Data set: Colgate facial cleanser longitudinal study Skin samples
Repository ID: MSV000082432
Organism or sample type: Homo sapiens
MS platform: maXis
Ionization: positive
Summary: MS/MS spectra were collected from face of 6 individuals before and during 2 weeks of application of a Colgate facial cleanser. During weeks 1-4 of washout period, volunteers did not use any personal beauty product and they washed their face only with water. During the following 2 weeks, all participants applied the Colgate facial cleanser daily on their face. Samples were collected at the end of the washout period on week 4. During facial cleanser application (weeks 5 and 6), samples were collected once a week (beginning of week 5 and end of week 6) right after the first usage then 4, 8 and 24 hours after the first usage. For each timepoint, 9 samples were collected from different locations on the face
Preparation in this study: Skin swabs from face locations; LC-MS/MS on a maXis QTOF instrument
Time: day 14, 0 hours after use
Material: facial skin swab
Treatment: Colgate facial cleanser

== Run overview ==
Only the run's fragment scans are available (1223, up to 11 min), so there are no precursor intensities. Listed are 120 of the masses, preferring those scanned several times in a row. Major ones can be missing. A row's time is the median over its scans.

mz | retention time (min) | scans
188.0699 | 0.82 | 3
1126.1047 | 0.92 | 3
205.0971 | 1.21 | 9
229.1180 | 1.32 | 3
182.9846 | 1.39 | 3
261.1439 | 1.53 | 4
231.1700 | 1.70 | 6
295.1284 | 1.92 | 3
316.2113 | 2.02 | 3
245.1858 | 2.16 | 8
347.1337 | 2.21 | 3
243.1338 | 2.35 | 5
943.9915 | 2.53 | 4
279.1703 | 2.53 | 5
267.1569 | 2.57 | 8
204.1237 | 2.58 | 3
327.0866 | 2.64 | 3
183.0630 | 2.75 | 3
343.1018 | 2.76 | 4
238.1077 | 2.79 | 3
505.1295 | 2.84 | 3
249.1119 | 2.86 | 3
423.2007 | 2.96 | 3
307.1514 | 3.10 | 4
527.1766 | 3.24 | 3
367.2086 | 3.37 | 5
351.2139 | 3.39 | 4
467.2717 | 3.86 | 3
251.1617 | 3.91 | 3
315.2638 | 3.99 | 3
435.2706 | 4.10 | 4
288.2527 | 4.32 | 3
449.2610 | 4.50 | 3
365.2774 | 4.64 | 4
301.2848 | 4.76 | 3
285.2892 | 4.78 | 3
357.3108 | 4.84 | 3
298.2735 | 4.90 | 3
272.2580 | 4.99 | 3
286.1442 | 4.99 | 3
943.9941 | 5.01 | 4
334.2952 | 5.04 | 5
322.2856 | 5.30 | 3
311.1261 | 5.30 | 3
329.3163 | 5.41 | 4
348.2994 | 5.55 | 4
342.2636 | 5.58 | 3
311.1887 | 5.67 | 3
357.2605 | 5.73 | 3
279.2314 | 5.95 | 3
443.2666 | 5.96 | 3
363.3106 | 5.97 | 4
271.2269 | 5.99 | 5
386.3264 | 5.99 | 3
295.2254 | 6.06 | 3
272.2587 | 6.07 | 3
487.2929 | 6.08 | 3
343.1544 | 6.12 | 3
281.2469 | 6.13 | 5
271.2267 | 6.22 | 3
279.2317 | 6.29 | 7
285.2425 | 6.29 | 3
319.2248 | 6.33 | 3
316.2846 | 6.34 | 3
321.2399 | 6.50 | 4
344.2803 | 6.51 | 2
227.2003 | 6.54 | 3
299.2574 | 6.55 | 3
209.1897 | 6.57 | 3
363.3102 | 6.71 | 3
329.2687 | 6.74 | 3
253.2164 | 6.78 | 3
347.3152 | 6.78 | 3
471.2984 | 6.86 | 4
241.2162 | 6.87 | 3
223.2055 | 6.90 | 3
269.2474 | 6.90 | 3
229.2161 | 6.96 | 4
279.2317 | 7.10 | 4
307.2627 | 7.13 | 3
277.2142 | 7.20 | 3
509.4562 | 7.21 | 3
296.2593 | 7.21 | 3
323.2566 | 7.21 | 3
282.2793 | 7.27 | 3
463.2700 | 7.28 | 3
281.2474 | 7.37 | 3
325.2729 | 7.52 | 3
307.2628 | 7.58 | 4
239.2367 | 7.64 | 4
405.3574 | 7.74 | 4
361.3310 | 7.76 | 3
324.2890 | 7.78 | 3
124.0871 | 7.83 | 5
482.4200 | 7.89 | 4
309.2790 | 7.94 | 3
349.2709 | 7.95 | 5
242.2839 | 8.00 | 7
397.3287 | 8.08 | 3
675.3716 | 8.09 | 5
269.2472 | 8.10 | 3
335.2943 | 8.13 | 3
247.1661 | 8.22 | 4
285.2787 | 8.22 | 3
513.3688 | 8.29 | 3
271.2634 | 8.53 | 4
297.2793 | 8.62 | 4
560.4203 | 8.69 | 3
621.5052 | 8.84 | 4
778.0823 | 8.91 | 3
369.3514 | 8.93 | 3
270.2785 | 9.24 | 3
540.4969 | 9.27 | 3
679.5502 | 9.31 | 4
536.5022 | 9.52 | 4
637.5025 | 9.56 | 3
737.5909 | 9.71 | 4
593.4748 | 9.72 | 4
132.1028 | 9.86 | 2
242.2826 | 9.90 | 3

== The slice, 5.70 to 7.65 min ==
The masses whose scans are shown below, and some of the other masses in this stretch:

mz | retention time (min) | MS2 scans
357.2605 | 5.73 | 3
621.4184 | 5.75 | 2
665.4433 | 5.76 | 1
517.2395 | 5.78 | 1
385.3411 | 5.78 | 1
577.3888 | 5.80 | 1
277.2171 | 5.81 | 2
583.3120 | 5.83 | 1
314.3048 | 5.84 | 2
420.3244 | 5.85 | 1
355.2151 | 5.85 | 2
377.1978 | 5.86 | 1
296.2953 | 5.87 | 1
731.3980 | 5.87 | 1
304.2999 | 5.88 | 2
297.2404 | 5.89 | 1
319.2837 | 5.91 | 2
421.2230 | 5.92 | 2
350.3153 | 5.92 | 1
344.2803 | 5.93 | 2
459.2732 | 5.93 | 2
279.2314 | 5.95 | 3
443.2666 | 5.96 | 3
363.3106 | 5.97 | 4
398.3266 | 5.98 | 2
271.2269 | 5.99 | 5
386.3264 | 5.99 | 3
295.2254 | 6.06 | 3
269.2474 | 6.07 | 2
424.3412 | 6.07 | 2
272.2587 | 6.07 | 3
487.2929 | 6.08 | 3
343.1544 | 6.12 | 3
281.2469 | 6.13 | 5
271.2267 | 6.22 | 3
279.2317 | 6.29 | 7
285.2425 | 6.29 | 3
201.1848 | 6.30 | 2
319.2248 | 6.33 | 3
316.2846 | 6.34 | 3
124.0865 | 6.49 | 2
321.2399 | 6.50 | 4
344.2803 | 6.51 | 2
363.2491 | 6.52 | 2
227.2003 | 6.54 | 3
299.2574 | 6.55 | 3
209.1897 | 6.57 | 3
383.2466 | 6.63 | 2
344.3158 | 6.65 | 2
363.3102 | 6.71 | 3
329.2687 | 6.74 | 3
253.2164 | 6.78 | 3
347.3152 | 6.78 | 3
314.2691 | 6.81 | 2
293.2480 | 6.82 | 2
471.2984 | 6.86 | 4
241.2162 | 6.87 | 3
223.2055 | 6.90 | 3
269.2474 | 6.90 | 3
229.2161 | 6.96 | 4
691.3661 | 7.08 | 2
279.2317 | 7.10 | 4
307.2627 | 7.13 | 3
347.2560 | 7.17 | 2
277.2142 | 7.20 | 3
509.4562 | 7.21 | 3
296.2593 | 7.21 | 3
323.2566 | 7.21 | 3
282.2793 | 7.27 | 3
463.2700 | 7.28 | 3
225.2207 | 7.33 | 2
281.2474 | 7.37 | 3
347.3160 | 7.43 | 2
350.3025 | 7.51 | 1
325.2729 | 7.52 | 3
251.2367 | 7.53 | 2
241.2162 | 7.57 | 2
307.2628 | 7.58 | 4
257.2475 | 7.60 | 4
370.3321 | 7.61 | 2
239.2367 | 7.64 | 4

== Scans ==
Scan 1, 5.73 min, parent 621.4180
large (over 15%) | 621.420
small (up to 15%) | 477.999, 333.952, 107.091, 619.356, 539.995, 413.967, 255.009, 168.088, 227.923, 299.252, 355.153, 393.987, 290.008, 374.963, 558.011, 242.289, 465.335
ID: Best ion formula, uncertain: C30H62NaO11+. This ion alone may not settle the call.

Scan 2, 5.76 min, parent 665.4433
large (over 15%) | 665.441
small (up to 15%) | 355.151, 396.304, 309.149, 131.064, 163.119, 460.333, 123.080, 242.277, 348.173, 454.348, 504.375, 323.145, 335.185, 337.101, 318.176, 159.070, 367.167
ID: Best ion formula, uncertain: C32H66NaO12+. This ion alone may not settle the call.

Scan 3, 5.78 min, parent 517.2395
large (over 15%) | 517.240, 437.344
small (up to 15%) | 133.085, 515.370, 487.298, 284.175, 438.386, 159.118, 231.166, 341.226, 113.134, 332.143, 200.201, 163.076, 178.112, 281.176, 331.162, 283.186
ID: Fragments with one fitting formula: 159.118 C12H15+, 113.134 C8H17+.

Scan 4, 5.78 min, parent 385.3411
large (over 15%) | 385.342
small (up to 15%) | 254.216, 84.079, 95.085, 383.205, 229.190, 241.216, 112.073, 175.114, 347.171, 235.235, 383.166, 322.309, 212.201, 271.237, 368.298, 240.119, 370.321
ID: The ion is C22H45N2O3+. This scan alone may not settle the call.

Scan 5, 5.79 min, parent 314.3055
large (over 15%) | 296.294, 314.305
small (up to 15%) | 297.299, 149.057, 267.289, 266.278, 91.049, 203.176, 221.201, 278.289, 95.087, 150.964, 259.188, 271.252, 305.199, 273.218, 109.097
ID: The ion is C19H40NO2+. This scan alone may not settle the call.
Peaks: m/z 296.294 C19H38NO+ (loss of H2O) | m/z 314.305 precursor

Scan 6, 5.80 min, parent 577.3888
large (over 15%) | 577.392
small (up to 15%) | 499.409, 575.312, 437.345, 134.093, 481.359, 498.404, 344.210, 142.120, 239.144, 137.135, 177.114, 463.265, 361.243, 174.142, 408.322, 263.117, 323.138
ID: Best ion formula, uncertain: C28H58NaO10+. This ion alone may not settle the call.

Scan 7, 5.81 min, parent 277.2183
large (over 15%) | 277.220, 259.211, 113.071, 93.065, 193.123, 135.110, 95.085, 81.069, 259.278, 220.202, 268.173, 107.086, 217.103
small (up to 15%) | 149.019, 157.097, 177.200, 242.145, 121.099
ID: Fragments with one fitting formula: 107.086 C8H11+.

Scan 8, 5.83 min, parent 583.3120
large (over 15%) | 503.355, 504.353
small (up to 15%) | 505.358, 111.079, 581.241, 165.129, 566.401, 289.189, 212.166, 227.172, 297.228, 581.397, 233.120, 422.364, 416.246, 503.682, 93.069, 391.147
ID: [M+Na]+ of C25H52O11S; a weak lead is CCCCCCCCCCCOCCOCCOCCOCCOCCOCCOCCOS(=O)(=O)O or something close to it. Likely class: Organic sulfuric acids and derivatives. This ion alone may not settle the call.
Peaks: m/z 111.079 C5H12NaO+ | m/z 503.355 C25H52NaO8+ (loss of SO3)

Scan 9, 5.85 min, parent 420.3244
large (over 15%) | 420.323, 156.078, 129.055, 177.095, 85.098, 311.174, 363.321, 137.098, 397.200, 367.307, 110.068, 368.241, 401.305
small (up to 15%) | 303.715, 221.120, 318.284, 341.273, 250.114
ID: Best ion formula, uncertain: C24H42N3O3+. This scan alone may not settle the call.

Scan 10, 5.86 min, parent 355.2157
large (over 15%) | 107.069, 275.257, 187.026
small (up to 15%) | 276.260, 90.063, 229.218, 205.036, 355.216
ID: [M+H]+ of C16H34O6S; probably 2-(2-dodecoxyethoxy)ethyl hydrogen sulfate, CCCCCCCCCCCCOCCOCCOS(=O)(=O)O or a near isomer.
Peaks: m/z 107.069 C4H11O3+ | m/z 187.026 C4H11O6S+ | m/z 275.257 C16H35O3+ (loss of SO3) | m/z 355.216 precursor

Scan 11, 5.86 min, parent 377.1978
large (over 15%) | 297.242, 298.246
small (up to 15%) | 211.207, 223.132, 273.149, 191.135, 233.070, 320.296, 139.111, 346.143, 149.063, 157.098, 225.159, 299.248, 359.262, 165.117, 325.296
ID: Elutes with scan 10, and together they fit one molecule, C16H34O6S, as [M+H]+ there and [M+Na]+ here. The ion is then C16H34NaO6S+.
Possible structures for C16H34O6S [M+Na]+ (probability): 0.45 2-(2-dodecoxyethoxy)ethyl hydrogen sulfate, CCCCCCCCCCCCOCCOCCOS(=O)(=O)O | 0.55 none of these
Peaks: m/z 273.149 C12H26NaO3S+ | m/z 297.242 C16H34NaO3+ (loss of SO3)

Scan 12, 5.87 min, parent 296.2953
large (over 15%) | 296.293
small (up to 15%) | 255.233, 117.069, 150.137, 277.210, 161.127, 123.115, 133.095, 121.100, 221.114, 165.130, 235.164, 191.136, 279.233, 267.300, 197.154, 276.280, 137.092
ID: Best ion formula, uncertain: C19H38NO+. This scan alone may not settle the call.

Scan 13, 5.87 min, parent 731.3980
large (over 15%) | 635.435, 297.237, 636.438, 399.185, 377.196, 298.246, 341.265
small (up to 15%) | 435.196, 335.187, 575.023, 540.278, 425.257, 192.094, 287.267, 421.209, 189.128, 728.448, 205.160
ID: Best ion formula, uncertain: C32H68NaO12S2+. This scan alone may not settle the call.

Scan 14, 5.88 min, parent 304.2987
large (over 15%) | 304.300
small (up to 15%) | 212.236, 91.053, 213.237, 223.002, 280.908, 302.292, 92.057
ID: The ion is C21H38N+. This scan alone may not settle the call.
Peaks: m/z 91.053 C7H7+ | m/z 212.236 C14H30N+ (loss of C7H8) | m/z 304.300 precursor

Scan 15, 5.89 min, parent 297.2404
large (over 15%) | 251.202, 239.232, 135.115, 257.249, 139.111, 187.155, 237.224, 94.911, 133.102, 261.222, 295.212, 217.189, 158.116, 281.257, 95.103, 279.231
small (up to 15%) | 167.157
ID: The ion is C18H33O3+. This scan alone may not settle the call.

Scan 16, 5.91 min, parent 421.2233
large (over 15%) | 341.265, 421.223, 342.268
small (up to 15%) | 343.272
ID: [M+Na]+ of C18H38O7S; probably 2-[2-(2-dodecoxyethoxy)ethoxy]ethyl hydrogen sulfate, CCCCCCCCCCCCOCCOCCOCCOS(=O)(=O)O or a near isomer.
Peaks: m/z 341.265 C18H38NaO4+ (loss of SO3) | m/z 421.223 precursor

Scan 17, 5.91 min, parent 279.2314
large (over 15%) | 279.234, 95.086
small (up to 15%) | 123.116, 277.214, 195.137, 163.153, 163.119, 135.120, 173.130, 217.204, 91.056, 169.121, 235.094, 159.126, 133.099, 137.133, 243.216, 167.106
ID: The ion is C18H31O2+.

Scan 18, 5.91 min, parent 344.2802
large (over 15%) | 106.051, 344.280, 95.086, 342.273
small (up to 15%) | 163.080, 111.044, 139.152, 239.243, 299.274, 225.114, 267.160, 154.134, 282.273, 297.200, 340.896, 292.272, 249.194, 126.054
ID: The ion is C19H38NO4+.

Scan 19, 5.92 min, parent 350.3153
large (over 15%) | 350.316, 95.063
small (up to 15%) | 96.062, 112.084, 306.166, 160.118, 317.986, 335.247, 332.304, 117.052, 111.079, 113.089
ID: C21H40N3O+; most likely C21H39N3O as [M+H]+. No structure assigned.

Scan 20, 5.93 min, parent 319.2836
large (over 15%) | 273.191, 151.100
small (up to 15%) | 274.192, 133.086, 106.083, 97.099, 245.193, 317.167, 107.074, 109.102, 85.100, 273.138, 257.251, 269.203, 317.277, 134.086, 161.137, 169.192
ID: Best ion formula, uncertain: C18H39O4+. This scan alone may not settle the call. Some main peaks are unassigned, so the spectrum may be mixed.

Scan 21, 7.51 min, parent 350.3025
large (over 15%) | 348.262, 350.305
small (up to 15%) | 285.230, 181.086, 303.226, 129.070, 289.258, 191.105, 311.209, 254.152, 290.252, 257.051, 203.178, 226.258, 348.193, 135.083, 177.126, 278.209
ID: The ion is C20H41NNaO2+. This ion alone may not settle the call.

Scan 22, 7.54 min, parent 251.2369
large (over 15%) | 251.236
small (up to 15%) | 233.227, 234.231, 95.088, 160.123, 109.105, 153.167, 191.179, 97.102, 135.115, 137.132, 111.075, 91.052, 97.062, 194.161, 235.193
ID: The ion is C17H31O+.

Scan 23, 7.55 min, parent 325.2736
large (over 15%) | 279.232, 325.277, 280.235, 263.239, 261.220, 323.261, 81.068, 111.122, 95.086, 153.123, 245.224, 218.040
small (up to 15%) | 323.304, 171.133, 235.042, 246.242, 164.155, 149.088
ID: Mass differences fit C2H6O to 279.232. Fragments with one fitting formula: 95.086 C7H11+. Tentative formulas, best first: C20H37O3+, score 0.28.

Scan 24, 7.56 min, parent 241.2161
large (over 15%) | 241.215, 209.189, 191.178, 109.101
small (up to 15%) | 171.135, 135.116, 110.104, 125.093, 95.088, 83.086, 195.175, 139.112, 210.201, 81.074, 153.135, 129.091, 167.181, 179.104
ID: C15H29O2+; most likely C15H28O2 as [M+H]+. No structure assigned.
Peaks: m/z 83.086 C6H11+ | m/z 109.101 C8H13+ | m/z 129.091 C7H13O2+ | m/z 139.112 C9H15O+ | m/z 191.178 C14H23+ | m/z 195.175 C13H23O+ (loss of C2H6O) | m/z 209.189 C14H25O+ (loss of CH4O) | m/z 241.215 precursor

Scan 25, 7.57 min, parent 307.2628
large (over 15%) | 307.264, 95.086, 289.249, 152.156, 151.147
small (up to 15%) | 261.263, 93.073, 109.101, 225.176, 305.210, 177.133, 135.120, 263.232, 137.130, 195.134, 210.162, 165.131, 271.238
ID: The ion is C20H35O2+.

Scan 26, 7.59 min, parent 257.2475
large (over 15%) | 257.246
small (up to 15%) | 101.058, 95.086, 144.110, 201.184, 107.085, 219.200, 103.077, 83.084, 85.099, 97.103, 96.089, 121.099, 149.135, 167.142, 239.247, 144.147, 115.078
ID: C16H33O2+; most likely C16H32O2 as [M+H]+. No structure assigned.

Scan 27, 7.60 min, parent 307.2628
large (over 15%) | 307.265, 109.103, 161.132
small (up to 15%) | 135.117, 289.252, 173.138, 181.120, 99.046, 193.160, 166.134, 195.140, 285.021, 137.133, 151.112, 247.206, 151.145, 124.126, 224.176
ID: The ion is C20H35O2+.

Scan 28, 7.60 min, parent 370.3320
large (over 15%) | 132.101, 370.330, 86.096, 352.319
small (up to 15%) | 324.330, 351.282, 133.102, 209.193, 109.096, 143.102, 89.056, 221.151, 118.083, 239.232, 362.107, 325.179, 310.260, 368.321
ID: The ion is C22H44NO3+. This scan alone may not settle the call.
Peaks: m/z 86.096 C5H12N+ | m/z 132.101 C6H14NO2+ | m/z 352.319 C22H42NO2+ (loss of H2O) | m/z 370.330 precursor

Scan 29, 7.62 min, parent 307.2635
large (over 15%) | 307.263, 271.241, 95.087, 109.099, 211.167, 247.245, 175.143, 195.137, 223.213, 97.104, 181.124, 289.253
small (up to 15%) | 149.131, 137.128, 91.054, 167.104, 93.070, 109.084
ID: C20H35O2+; most likely C20H34O2 as [M+H]+. No structure assigned.

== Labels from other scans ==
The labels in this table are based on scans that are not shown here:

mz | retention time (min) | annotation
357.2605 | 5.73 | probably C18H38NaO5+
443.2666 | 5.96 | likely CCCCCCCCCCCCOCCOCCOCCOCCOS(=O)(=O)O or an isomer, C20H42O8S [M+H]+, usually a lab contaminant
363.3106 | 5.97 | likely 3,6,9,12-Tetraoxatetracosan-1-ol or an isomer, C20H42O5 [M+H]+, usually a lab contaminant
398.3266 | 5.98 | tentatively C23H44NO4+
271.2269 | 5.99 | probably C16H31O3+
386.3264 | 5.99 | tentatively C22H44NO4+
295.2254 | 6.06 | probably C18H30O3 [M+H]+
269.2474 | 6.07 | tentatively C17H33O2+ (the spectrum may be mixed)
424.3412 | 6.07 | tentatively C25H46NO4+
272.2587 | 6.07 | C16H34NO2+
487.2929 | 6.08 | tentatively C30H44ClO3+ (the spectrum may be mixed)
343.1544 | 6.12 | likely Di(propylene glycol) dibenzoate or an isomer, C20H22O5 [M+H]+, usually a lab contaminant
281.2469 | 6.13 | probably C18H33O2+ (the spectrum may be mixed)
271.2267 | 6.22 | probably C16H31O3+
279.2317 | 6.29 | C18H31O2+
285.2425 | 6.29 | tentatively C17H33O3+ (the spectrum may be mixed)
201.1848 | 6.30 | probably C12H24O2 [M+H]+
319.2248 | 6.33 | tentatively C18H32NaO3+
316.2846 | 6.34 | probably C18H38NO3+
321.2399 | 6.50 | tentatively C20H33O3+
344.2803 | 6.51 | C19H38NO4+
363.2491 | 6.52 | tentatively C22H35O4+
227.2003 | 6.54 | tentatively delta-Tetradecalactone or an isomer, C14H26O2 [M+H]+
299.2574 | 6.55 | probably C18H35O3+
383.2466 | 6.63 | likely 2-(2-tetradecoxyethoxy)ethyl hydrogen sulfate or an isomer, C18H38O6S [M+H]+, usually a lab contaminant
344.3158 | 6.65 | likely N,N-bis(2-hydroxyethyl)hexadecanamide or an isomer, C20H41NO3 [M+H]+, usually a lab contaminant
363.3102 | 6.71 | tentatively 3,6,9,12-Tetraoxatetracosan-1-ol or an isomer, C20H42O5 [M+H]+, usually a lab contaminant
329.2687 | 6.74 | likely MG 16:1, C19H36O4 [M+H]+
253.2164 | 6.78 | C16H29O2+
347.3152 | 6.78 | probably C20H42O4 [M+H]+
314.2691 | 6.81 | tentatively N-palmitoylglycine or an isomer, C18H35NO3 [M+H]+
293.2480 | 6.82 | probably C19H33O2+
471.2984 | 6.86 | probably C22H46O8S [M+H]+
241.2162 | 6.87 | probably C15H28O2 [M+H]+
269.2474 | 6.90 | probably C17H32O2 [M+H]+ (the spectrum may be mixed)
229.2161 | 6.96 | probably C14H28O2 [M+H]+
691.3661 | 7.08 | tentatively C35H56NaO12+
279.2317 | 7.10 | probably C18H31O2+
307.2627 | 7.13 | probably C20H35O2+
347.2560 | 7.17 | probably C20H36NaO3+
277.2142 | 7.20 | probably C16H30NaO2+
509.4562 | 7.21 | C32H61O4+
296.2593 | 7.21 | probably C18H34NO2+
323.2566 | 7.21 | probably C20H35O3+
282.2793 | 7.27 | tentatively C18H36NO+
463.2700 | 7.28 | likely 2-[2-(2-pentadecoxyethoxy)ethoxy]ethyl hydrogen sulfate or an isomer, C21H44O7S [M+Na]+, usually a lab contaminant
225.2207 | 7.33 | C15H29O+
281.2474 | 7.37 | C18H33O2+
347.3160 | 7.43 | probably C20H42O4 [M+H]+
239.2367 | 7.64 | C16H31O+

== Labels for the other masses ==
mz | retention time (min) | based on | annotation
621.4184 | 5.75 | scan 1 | tentatively C30H62NaO11+
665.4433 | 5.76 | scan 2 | tentatively C32H66NaO12+
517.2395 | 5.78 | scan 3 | unknown
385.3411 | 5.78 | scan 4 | probably C22H45N2O3+
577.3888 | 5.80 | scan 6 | tentatively C28H58NaO10+
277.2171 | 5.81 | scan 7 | unknown
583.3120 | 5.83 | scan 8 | tentatively CCCCCCCCCCCOCCOCCOCCOCCOCCOCCOCCOS(=O)(=O)O or an isomer, C25H52O11S [M+Na]+, usually a lab contaminant
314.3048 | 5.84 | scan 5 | probably C19H40NO2+
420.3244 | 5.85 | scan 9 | tentatively C24H42N3O3+
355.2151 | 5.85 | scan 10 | likely 2-(2-dodecoxyethoxy)ethyl hydrogen sulfate or an isomer, C16H34O6S [M+H]+, usually a lab contaminant
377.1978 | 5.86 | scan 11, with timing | probably [M+Na]+ of the molecule that gives 355.2151 (likely 2-(2-dodecoxyethoxy)ethyl hydrogen sulfate or an isomer), usually a lab contaminant
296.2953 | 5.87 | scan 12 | tentatively C19H38NO+
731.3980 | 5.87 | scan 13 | tentatively C32H68NaO12S2+
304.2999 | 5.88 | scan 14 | probably C21H38N+
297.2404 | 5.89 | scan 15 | probably C18H33O3+
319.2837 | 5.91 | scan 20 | tentatively C18H39O4+ (the spectrum may be mixed)
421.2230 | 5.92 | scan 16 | likely 2-[2-(2-dodecoxyethoxy)ethoxy]ethyl hydrogen sulfate or an isomer, C18H38O7S [M+Na]+, usually a lab contaminant
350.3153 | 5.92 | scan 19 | probably C21H39N3O [M+H]+
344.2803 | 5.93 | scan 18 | probably C19H38NO4+
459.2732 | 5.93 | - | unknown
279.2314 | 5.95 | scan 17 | probably C18H31O2+
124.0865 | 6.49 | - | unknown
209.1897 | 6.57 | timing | probably [M+H-H2O]+ of the molecule that gives 227.2003 (tentatively delta-Tetradecalactone or an isomer)
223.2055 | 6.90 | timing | probably [M+H-H2O]+ of the molecule that gives 241.2162 (C15H28O2)
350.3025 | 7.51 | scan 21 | probably C20H41NNaO2+
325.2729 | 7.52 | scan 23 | unknown
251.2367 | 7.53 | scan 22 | probably C17H31O+
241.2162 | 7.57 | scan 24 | probably C15H28O2 [M+H]+
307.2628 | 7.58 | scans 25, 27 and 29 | probably C20H34O2 [M+H]+
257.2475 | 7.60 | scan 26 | probably C16H32O2 [M+H]+
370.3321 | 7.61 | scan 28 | probably C22H44NO3+

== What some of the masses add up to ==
- At 5.85 min, 2 masses probably come from one molecule, likely 2-(2-dodecoxyethoxy)ethyl hydrogen sulfate or an isomer (C16H34O6S), usually a lab contaminant: 355.2151 [M+H]+ and 377.1978 [M+Na]+.
- At 6.54 min, 2 masses probably come from one molecule, tentatively delta-Tetradecalactone or an isomer (C14H26O2): 227.2003 [M+H]+ and 209.1897 [M+H-H2O]+.
- At 6.87 min, 2 masses probably come from one molecule, C15H28O2: 241.2162 [M+H]+ and 223.2055 [M+H-H2O]+.